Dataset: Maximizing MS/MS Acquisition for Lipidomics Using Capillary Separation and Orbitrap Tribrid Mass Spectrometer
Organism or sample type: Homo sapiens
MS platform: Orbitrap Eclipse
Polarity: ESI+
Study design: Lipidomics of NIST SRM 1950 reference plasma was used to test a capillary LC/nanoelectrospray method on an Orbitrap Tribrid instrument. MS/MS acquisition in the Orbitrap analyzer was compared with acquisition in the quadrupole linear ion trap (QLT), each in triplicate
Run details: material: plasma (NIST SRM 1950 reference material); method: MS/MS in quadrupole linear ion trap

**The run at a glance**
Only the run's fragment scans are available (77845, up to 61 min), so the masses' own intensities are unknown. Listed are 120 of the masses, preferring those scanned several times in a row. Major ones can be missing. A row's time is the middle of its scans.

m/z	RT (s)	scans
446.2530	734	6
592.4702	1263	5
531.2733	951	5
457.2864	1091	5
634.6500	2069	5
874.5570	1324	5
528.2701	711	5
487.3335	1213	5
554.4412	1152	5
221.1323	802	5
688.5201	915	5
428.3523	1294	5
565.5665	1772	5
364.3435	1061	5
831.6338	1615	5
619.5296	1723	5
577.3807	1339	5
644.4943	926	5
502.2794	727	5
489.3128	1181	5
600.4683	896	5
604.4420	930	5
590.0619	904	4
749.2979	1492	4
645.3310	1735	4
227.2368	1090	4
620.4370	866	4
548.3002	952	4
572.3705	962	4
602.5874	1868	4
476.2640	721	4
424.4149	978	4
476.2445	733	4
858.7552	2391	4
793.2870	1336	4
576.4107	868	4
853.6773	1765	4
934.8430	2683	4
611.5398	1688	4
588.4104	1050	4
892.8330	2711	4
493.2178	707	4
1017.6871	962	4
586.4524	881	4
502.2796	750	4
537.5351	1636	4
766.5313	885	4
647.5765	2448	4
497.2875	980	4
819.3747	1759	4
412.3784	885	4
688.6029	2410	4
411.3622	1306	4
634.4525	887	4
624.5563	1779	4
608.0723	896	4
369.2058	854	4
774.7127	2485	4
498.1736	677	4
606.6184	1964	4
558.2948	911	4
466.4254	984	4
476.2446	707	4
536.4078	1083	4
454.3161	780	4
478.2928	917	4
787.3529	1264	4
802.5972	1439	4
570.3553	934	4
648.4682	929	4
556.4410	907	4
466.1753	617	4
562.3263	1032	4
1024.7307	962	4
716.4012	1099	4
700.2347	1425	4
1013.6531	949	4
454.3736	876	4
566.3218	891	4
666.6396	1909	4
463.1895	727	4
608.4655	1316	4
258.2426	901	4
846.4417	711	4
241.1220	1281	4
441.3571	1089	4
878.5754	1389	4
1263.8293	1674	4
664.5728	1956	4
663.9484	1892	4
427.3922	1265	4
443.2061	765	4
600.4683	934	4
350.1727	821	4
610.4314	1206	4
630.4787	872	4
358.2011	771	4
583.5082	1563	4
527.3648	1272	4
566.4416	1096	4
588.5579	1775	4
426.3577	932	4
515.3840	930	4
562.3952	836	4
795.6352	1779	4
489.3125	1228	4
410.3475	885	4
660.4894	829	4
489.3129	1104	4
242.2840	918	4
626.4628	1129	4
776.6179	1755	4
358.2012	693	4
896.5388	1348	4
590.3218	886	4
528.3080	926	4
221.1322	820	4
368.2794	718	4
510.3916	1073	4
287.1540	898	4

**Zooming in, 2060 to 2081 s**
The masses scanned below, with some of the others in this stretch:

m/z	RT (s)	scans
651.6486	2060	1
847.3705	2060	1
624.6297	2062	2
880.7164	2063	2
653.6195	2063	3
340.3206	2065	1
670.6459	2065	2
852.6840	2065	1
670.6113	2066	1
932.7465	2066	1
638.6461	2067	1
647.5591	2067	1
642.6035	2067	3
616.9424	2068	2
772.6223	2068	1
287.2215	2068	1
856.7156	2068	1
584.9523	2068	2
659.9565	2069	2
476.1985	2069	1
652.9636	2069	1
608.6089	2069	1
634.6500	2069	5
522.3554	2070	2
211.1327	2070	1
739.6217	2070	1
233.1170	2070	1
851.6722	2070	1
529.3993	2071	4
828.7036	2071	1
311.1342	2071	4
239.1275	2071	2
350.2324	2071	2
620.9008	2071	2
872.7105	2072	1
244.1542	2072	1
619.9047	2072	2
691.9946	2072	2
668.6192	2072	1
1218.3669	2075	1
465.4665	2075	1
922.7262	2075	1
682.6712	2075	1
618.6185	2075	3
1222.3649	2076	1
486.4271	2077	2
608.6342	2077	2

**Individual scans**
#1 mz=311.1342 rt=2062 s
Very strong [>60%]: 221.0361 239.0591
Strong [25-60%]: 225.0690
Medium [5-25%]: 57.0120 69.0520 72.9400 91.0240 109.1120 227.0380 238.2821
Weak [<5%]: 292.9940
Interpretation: Reads as siloxane background ion. A better scan would help confirm this.

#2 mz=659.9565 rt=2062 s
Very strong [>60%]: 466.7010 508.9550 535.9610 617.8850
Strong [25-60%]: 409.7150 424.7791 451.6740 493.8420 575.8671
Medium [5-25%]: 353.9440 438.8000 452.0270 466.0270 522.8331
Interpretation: Reads as inorganic or metal-containing ion.

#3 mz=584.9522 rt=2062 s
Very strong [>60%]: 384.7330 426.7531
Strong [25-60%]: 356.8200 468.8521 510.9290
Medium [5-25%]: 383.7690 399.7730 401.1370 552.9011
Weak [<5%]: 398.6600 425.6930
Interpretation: Reads as inorganic or metal-containing ion.

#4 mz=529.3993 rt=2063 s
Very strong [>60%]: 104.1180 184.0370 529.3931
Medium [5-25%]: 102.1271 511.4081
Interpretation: No formula scored well. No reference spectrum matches.

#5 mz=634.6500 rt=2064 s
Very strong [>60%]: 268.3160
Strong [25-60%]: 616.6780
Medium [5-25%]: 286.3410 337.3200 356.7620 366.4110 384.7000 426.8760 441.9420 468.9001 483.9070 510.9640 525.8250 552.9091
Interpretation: Reads as inorganic or metal-containing ion.

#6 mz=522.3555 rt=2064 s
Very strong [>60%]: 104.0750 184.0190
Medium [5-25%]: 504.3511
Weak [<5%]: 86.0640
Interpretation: Tentative composition C26H53NO7P+. A better scan would help confirm this.

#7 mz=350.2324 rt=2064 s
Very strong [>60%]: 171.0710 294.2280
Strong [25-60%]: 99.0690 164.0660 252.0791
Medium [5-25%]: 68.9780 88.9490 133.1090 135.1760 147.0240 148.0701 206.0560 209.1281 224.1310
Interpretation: Tentative composition C20H32NO4+. Much of the strong signal is not assigned to this ion.

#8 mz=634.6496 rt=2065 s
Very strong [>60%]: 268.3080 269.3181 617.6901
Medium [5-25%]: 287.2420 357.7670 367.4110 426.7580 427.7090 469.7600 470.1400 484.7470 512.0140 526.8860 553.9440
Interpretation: Tentative composition C42H84NO2+. Much of the strong signal is not assigned to this ion.

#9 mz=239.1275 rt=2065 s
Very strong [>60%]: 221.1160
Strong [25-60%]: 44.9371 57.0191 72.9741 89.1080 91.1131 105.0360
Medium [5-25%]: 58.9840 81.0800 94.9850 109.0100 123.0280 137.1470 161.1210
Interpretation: Losses from the precursor: H2O to 221.1160. No formula scored well. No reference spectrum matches.

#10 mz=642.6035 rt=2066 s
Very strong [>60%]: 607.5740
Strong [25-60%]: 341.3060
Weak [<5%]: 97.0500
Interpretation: Tentative composition C39H80NO5+. A better scan would help confirm this.

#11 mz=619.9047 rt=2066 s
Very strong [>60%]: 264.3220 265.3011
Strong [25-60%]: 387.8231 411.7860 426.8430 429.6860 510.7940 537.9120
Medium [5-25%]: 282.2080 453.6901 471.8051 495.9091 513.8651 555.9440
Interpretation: Reads as inorganic or metal-containing ion.

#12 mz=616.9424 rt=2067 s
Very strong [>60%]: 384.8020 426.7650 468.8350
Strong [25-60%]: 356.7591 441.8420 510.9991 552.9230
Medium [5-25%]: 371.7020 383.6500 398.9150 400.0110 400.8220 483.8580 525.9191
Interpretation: Reads as inorganic or metal-containing ion.

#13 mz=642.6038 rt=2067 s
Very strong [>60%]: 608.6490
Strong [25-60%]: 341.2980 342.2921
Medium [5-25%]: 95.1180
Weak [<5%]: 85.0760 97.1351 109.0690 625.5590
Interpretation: Tentative composition C39H80NO5+. Much of the strong signal is not assigned to this ion.

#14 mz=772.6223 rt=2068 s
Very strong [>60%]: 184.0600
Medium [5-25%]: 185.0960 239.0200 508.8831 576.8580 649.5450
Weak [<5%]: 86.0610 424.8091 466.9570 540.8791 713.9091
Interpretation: A weak lead: PC 36:0, C44H88NO8P, [M+H-H2O]+.
Peaks: 185.0960 C13H13O+ | 184.0600 C8H10NO4+

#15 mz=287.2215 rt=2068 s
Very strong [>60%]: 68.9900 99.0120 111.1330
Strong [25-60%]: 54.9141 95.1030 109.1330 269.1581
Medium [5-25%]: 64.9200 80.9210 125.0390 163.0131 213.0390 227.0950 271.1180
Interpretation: Tentative composition C16H31O4+. A better scan would help confirm this. Much of the strong signal is not assigned to this ion.

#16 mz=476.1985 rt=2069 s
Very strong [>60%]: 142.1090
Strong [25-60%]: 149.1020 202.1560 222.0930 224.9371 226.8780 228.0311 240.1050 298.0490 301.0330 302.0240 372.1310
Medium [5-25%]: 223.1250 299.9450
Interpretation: No formula scored well. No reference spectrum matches.

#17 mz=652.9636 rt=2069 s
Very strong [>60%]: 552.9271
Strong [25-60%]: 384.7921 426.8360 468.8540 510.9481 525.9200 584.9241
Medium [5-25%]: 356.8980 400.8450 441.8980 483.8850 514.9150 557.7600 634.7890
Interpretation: Reads as inorganic or metal-containing ion.

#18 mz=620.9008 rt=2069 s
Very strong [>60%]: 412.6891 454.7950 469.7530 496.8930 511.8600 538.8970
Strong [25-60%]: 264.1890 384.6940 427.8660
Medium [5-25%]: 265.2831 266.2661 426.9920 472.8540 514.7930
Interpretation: Reads as inorganic or metal-containing ion.

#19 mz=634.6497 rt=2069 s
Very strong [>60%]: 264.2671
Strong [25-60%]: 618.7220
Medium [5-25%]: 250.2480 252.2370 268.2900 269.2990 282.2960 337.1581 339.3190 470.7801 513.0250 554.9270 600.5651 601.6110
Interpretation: Tentative composition C42H84NO2+.

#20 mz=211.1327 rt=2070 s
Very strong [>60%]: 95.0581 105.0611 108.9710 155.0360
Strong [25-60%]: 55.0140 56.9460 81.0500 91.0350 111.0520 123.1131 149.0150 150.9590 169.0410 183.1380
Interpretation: Losses from the precursor: CO to 183.1380. No formula scored well. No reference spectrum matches.

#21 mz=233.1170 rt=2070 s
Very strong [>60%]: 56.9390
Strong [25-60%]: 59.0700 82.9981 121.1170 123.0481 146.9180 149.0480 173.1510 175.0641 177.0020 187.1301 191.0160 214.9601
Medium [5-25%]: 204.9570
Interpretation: No formula scored well. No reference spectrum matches.

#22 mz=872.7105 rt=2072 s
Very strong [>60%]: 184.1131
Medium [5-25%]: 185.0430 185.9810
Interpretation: Tentative composition C50H99NO8P+.

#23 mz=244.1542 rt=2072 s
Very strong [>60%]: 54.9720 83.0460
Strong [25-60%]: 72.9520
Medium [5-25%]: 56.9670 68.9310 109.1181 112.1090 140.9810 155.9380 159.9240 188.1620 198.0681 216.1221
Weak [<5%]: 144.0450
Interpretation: Tentative composition C12H22NO4+. A better scan would help confirm this. Much of the strong signal is not assigned to this ion.

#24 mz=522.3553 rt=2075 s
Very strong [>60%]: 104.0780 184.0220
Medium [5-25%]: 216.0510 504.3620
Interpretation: Ion formula C26H53NO7P+; adduct and structure open. A better scan would help confirm this. Much of the strong signal is not assigned to this ion.

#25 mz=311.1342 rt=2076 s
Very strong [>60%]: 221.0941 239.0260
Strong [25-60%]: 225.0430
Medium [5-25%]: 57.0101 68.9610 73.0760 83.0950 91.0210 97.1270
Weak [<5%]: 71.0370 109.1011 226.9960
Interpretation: Reads as siloxane background ion. A better scan would help confirm this.

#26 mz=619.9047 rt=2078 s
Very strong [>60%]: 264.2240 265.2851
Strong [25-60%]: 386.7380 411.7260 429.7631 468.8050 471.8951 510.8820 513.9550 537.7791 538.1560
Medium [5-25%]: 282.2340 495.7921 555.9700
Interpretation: Reads as inorganic or metal-containing ion.

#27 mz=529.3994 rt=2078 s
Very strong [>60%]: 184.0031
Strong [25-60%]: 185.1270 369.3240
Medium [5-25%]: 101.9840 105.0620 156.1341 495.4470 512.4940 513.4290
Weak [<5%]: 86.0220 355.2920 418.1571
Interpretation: Tentative formulas, best first: C32H53N2O4+, score 0.10. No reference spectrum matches.

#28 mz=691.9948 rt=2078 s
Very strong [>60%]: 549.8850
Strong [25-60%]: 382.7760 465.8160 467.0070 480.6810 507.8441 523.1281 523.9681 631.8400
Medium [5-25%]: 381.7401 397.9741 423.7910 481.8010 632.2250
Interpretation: Reads as inorganic or metal-containing ion.

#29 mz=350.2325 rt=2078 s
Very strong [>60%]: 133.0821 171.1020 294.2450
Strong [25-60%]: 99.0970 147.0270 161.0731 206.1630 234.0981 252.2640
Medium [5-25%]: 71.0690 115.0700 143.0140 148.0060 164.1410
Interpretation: Tentative composition C20H32NO4+. Much of the strong signal is not assigned to this ion.

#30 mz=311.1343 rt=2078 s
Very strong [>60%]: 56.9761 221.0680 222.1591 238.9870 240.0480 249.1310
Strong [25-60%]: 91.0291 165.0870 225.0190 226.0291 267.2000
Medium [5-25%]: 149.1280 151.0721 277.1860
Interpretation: Reads as siloxane background ion. A better scan would help confirm this.

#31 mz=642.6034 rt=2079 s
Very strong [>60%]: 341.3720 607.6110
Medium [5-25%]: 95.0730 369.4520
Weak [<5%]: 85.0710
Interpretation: Tentative composition C39H80NO5+. Much of the strong signal is not assigned to this ion.

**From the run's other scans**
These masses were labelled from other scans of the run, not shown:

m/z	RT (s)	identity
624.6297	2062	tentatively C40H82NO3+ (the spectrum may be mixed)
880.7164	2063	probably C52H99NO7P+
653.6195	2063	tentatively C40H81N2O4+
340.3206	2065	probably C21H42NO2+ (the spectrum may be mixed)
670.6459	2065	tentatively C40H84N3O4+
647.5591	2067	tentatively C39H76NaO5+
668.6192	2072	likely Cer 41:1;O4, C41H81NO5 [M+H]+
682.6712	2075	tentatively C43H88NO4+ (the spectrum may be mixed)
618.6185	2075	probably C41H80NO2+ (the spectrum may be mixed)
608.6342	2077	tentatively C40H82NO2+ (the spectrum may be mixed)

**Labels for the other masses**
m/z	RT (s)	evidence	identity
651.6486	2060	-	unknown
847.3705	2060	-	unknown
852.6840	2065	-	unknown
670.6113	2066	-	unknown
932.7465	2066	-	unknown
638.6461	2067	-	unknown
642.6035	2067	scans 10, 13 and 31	tentatively C39H80NO5+
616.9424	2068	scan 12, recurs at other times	probably an inorganic or metal-containing ion (perhaps background, or a peak's tail)
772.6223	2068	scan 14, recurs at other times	tentatively PC 36:0, C44H88NO8P [M+H-H2O]+ (perhaps background, or a peak's tail)
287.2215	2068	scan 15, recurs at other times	tentatively C16H31O4+ (the spectrum may be mixed) (perhaps background, or a peak's tail)
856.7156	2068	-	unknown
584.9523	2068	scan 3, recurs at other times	probably an inorganic or metal-containing ion (perhaps background, or a peak's tail)
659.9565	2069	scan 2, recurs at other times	probably an inorganic or metal-containing ion (perhaps background, or a peak's tail)
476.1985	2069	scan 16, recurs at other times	unknown (perhaps background, or a peak's tail)
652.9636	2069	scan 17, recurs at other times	probably an inorganic or metal-containing ion (perhaps background, or a peak's tail)
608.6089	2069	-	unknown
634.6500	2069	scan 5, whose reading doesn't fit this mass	unknown
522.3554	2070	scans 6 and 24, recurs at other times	tentatively C26H53NO7P+ (perhaps background, or a peak's tail)
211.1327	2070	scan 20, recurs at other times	unknown (perhaps background, or a peak's tail)
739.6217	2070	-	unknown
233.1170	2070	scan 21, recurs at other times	unknown (perhaps background, or a peak's tail)
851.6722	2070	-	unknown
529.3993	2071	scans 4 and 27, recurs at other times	unknown (perhaps background, or a peak's tail)
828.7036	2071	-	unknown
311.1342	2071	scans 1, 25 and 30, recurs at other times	probably a siloxane background ion (perhaps background, or a peak's tail)
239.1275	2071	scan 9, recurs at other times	unknown (perhaps background, or a peak's tail)
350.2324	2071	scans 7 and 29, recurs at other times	tentatively C20H32NO4+ (the spectrum may be mixed) (perhaps background, or a peak's tail)
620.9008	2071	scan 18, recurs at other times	probably an inorganic or metal-containing ion (perhaps background, or a peak's tail)
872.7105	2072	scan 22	tentatively C50H99NO8P+
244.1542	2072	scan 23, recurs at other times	tentatively C12H22NO4+ (the spectrum may be mixed) (perhaps background, or a peak's tail)
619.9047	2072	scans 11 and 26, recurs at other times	probably an inorganic or metal-containing ion (perhaps background, or a peak's tail)
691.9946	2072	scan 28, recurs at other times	probably an inorganic or metal-containing ion (perhaps background, or a peak's tail)
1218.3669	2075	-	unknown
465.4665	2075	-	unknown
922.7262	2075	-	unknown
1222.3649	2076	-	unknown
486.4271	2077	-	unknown